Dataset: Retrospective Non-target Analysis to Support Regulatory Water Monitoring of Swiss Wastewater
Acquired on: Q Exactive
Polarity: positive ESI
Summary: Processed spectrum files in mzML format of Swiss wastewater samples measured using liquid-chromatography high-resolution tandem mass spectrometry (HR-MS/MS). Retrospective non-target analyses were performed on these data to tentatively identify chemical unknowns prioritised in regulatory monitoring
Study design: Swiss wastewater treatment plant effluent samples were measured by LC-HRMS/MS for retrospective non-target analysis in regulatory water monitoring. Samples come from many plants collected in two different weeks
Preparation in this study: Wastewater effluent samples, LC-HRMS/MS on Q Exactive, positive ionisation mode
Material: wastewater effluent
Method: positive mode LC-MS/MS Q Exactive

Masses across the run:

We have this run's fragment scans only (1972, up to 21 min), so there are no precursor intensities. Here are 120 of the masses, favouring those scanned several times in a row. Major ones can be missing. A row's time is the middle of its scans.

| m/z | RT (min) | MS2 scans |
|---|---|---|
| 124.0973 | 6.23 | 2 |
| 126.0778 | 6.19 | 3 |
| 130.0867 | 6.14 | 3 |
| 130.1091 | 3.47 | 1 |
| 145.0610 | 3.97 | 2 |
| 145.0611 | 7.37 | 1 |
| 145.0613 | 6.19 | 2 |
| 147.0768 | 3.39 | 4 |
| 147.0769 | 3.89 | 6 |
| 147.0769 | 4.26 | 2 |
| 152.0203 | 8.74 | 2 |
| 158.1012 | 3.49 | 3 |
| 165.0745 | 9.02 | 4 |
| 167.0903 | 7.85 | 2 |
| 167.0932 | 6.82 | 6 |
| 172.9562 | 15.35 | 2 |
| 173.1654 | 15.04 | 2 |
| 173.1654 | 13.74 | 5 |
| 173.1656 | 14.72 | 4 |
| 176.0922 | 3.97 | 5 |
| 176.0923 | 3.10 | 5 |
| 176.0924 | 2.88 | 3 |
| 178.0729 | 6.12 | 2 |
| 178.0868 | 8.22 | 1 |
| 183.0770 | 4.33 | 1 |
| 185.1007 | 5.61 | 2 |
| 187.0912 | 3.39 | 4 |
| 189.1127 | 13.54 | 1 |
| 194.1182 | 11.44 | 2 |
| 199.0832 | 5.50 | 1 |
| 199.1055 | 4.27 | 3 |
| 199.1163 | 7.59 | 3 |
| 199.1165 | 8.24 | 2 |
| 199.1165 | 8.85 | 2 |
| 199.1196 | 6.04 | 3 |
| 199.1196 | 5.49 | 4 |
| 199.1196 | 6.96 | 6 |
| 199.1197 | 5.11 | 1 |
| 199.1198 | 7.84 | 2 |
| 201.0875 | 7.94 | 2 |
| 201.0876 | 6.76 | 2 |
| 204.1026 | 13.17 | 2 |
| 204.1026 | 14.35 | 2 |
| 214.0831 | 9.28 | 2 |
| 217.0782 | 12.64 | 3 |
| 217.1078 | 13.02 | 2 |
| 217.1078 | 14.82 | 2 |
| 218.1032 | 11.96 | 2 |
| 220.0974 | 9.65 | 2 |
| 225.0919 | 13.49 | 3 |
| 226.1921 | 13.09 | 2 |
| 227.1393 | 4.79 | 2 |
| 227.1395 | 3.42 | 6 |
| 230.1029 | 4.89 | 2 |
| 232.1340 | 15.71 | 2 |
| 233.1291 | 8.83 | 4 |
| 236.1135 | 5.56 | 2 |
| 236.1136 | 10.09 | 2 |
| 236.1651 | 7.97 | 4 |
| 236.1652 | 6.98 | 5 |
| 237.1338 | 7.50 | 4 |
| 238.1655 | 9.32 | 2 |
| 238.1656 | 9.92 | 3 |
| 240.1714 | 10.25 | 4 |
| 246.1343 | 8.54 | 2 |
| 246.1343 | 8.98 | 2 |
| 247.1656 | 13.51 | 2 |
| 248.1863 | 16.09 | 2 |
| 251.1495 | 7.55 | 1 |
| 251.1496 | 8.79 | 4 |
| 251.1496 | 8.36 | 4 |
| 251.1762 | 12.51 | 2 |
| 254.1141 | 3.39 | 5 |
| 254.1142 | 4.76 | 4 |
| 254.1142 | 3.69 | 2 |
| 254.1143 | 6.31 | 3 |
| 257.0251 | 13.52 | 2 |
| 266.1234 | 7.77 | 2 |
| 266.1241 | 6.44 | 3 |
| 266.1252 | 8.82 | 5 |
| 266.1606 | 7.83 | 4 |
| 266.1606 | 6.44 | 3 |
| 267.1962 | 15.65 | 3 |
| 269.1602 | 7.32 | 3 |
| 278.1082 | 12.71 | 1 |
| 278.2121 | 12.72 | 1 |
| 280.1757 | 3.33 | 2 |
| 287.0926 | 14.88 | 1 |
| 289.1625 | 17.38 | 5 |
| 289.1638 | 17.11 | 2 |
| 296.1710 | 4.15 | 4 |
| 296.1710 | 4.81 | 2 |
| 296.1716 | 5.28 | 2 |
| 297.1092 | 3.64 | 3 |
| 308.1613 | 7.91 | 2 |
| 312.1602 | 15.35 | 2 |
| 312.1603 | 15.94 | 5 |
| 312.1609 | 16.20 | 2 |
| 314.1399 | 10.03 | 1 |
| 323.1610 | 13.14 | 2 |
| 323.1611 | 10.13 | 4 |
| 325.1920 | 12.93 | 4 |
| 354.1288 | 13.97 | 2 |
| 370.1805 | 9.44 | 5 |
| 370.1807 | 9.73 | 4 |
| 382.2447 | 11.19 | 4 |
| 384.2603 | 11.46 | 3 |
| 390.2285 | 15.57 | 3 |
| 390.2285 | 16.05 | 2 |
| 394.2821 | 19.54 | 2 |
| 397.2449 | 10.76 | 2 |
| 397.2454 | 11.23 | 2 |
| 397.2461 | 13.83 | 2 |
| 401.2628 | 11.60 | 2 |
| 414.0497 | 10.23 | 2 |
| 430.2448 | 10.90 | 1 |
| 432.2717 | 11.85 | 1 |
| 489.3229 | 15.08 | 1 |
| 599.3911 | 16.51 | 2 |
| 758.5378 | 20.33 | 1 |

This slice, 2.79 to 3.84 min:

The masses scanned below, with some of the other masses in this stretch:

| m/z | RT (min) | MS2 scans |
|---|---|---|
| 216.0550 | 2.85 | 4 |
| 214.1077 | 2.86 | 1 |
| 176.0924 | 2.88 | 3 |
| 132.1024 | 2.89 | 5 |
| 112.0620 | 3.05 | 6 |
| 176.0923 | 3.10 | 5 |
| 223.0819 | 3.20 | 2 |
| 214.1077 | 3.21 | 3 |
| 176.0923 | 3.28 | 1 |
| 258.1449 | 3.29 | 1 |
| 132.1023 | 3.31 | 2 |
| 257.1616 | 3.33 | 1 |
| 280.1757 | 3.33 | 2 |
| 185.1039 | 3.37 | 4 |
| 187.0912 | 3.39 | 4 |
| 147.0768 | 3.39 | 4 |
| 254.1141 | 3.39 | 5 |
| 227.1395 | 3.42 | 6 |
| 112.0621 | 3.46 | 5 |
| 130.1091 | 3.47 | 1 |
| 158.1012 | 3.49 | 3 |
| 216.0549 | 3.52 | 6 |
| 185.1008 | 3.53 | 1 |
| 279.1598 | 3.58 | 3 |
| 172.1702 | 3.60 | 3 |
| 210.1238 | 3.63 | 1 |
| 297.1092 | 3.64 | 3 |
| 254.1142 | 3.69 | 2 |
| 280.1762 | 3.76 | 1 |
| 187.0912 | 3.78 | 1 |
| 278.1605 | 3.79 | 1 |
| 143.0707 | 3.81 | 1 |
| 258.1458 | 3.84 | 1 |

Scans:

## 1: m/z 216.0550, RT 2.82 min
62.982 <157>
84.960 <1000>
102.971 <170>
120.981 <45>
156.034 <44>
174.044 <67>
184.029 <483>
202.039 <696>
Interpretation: Probably not a sample metabolite as such: calcium adduct ion, CaC7H14NO4+. Estimated probability 0.68.

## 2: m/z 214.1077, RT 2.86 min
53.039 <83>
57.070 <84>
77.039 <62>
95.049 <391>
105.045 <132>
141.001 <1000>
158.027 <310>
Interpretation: Fragments with one fitting formula: 105.045 C6H5N2+, 95.049 C6H7O+, 77.039 C6H5+, 57.070 C4H9+, 53.039 C4H5+.

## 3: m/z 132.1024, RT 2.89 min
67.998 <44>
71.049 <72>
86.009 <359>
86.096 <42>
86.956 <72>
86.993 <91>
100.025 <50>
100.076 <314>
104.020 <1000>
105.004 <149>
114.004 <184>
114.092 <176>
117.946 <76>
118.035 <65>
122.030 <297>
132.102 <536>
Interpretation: Likely formula C6H13NO2 ([M+H]+, ion C6H14NO2+). Much of the strong signal is not assigned to this ion.

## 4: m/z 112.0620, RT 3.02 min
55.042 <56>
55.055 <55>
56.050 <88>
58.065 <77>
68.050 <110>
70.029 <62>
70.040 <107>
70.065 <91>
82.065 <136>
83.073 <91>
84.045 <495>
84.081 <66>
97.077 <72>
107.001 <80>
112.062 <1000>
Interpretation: Likely formula C3H5N5 ([M+H]+, ion C3H6N5+).

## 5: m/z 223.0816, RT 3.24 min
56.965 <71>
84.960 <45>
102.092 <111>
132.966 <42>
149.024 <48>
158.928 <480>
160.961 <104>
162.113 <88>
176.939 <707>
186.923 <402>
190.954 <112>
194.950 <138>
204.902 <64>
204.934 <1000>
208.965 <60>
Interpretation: Reads as inorganic or metal-containing ion. Estimated probability 0.80.

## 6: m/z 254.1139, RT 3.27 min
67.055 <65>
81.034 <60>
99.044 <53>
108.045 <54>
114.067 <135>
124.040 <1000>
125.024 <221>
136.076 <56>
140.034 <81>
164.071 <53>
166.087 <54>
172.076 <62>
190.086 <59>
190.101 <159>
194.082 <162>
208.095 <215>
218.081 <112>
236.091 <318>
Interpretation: Fragments with one fitting formula: 166.087 C9H12NO2+, 140.034 C6H6NO3+, 136.076 C8H10NO+, 125.024 C6H5O3+, 124.040 C6H6NO2+, 114.067 C4H8N3O+, 108.045 C6H6NO+, 99.044 C5H7O2+, 81.034 C5H5O+, 67.055 C5H7+.

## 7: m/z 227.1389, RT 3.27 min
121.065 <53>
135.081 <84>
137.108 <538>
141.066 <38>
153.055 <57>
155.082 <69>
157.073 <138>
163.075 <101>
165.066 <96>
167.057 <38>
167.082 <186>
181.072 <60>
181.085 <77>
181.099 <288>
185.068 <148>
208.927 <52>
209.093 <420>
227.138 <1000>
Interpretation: Fragments with one fitting formula: 167.082 C8H11N2O2+, 155.082 C7H11N2O2+, 153.055 C8H9O3+, 141.066 C6H9N2O2+, 137.108 C8H13N2+, 135.081 C9H11O+, 121.065 C8H9O+.

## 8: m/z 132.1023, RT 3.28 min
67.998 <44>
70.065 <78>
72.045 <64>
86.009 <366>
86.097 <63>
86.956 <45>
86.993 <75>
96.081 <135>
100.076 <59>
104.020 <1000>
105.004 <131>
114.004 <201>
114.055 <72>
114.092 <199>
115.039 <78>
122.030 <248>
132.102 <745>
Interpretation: Likely formula C6H13NO2 ([M+H]+, ion C6H14NO2+). Much of the strong signal is not assigned to this ion.

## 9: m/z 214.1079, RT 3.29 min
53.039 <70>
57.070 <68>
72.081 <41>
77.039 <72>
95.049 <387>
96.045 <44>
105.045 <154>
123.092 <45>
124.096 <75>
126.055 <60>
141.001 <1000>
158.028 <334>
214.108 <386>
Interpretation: Ion formula probably C10H16NO4+. The call may need more than this one scan. Much of the strong signal is not assigned to this ion.

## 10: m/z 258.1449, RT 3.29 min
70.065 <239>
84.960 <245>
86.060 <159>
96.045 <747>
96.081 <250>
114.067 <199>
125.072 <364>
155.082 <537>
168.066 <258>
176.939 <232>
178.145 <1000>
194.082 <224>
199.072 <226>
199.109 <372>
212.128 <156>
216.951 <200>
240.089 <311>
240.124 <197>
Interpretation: Neutral losses: C3H9N to 199.072. Fragments with one fitting formula: 168.066 C8H10NO3+, 155.082 C7H11N2O2+, 125.072 C6H9N2O+, 114.067 C4H8N3O+, 96.081 C6H10N+, 96.045 C5H6NO+, 86.060 C4H8NO+, 70.065 C4H8N+.

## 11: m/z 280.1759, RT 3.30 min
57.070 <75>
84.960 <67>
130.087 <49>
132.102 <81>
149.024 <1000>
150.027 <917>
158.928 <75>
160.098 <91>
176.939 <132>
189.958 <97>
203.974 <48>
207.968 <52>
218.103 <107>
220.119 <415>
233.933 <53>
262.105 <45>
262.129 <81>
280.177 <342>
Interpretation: Fragments with one fitting formula: 160.098 C7H14NO3+, 132.102 C6H14NO2+, 57.070 C4H9+.

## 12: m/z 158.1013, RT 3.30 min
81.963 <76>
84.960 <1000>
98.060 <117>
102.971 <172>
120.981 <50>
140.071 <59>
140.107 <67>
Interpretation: Unassigned.

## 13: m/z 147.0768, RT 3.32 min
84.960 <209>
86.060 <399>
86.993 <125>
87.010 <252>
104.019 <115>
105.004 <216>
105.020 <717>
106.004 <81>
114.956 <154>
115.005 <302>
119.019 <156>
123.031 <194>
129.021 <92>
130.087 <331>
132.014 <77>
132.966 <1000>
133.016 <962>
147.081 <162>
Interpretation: The ion is C5H11N2O3+. A better scan would help confirm this. Much of the strong signal is not assigned to this ion.

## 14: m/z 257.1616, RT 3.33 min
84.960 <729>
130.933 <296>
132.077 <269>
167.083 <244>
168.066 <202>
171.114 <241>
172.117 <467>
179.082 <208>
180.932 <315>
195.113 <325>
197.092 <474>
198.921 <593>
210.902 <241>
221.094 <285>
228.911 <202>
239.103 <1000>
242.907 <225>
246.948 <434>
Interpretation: Fragments with one fitting formula: 168.066 C8H10NO3+.

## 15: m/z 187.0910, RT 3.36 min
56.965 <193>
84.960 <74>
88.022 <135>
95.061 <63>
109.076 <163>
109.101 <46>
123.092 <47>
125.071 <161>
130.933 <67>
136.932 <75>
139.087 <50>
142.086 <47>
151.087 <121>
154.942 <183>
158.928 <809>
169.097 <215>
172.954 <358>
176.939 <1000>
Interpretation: Fragments with one fitting formula: 139.087 C7H11N2O+, 125.071 C6H9N2O+, 109.076 C6H9N2+, 95.061 C5H7N2+.

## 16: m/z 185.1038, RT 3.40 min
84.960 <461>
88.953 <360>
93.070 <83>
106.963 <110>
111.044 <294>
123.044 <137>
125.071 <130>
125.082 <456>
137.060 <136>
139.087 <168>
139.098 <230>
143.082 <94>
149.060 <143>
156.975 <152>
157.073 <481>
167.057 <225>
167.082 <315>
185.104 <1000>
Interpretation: Ion formula probably C7H13N4O2+. The call may need more than this one scan.

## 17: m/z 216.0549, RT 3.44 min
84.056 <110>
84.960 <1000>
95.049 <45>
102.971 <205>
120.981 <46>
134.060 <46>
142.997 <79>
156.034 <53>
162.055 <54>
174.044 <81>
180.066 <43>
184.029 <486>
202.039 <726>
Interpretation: Probably not a sample metabolite as such: calcium adduct ion, CaC7H14NO4+. Estimated probability 0.68.

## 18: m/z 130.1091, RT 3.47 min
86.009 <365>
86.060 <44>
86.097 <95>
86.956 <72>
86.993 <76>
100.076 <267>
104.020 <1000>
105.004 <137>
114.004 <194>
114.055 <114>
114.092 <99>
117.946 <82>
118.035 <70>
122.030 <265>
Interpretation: Fragments with one fitting formula: 114.092 C6H12NO+, 100.076 C5H10NO+, 86.097 C5H12N+.

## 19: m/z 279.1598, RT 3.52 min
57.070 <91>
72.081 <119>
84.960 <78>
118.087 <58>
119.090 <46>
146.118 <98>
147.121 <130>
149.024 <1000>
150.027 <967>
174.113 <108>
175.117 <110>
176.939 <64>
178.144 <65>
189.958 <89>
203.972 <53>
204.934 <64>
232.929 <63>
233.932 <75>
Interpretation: Tentatively Dibutyl phthalate, CCCCOC(=O)c1ccccc1C(=O)OCCCC or a related isomer (C16H22O4, [M+H]+). Much of the strong signal is not assigned to this ion.

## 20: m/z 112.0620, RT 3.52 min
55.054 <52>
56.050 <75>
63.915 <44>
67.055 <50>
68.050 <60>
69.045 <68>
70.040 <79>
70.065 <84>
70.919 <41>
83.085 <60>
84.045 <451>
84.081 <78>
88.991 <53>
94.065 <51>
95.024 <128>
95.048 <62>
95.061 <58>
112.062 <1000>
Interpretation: The ion is C3H6N5+.

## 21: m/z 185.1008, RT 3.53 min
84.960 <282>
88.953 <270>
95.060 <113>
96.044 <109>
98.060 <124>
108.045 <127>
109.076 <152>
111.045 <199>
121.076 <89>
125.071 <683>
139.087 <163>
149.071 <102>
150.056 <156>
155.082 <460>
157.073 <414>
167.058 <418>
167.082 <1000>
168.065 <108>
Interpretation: Unassigned.

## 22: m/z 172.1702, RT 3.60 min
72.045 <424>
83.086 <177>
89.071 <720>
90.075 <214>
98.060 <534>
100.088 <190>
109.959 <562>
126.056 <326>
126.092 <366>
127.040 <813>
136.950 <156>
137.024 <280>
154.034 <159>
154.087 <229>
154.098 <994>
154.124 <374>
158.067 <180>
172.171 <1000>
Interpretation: Ion formula probably C10H22NO+. A better scan would help confirm this.

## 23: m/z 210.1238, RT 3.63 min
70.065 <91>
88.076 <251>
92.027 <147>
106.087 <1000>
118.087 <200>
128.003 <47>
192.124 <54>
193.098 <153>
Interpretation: Neutral losses: NH3 to 193.098. Formula candidates: C10H16N3O2+, score 0.79. Assuming C10H16N3O2+: peaks explained: 193.098 C10H13N2O2+, 118.087 C5H12NO2+, 106.087 C4H12NO2+, 88.076 C4H10NO+, 70.065 C4H8N+.

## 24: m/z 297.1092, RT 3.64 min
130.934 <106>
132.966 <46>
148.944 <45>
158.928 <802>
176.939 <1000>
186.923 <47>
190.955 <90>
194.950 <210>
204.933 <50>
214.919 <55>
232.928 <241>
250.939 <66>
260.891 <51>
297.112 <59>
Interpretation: Reads as inorganic or metal-containing ion. Estimated probability 0.80.

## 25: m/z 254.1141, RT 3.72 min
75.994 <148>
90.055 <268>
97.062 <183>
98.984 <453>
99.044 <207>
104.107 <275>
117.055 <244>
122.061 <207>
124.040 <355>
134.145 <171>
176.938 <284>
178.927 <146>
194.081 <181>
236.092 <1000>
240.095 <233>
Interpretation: Ion formula probably C11H16N3O4+.

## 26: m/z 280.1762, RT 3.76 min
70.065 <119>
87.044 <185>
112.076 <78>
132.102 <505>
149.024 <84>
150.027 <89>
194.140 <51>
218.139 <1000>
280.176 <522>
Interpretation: Best formula C12H25NO6 as [M+H]+; not identified further.
Peak assignments:
- 70.065 = C4H8N+
- 87.044 = C4H7O2+
- 112.076 = C6H10NO+
- 132.102 = C6H14NO2+
- 194.140 = C8H20NO4+ (C4H6O2 lost)
- 218.139 = C10H20NO4+ (C2H6O2 lost)
- 280.176 = C12H26NO6+ precursor

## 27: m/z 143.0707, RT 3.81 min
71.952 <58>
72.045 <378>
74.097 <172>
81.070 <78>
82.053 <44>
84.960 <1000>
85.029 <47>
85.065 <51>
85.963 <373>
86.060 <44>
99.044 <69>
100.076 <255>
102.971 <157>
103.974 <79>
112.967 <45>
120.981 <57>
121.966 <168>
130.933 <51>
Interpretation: Ion formula probably C7H11O3+. The call may need more than this one scan. Much of the strong signal is not assigned to this ion.

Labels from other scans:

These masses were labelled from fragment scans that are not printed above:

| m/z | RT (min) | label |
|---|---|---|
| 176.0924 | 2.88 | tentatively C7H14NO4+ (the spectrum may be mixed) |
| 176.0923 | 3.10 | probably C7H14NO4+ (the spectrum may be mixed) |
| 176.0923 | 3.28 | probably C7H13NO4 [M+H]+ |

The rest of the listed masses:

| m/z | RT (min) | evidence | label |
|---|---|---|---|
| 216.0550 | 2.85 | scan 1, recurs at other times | probably a calcium adduct ion (perhaps background, or a peak's tail) |
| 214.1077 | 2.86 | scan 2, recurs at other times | unknown (perhaps background, or a peak's tail) |
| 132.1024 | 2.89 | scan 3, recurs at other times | probably C6H13NO2 [M+H]+ (the spectrum may be mixed) (perhaps background, or a peak's tail) |
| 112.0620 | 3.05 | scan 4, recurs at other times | probably C3H5N5 [M+H]+ (perhaps background, or a peak's tail) |
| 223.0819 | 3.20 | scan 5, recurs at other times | probably an inorganic or metal-containing ion (perhaps background, or a peak's tail) |
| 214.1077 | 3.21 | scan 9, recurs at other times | tentatively C10H16NO4+ (the spectrum may be mixed) (perhaps background, or a peak's tail) |
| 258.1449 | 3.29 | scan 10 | unknown |
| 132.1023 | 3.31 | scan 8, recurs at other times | probably C6H13NO2 [M+H]+ (the spectrum may be mixed) (perhaps background, or a peak's tail) |
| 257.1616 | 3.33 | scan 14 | unknown |
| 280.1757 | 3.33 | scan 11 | unknown |
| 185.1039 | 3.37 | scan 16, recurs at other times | tentatively C7H13N4O2+ (perhaps background, or a peak's tail) |
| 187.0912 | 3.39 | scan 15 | unknown |
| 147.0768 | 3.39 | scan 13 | probably C5H11N2O3+ (the spectrum may be mixed) |
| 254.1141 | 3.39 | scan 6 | unknown |
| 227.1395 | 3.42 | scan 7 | unknown |
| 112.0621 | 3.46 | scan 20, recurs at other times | probably C3H6N5+ (perhaps background, or a peak's tail) |
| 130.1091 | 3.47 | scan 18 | unknown |
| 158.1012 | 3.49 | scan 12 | unknown |
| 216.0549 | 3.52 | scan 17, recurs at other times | probably a calcium adduct ion (perhaps background, or a peak's tail) |
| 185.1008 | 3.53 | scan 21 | unknown |
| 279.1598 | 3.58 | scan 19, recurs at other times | tentatively Dibutyl phthalate or an isomer, C16H22O4 [M+H]+ (the spectrum may be mixed), usually a lab contaminant (perhaps background, or a peak's tail) |
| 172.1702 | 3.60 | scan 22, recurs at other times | tentatively C10H22NO+ (perhaps background, or a peak's tail) |
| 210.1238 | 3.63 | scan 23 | unknown |
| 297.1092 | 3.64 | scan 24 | probably an inorganic or metal-containing ion |
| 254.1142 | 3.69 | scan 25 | tentatively C11H16N3O4+ |
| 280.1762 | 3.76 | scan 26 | probably C12H25NO6 [M+H]+ |
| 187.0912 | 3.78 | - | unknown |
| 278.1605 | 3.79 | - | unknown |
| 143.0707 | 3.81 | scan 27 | tentatively C7H11O3+ (the spectrum may be mixed) |
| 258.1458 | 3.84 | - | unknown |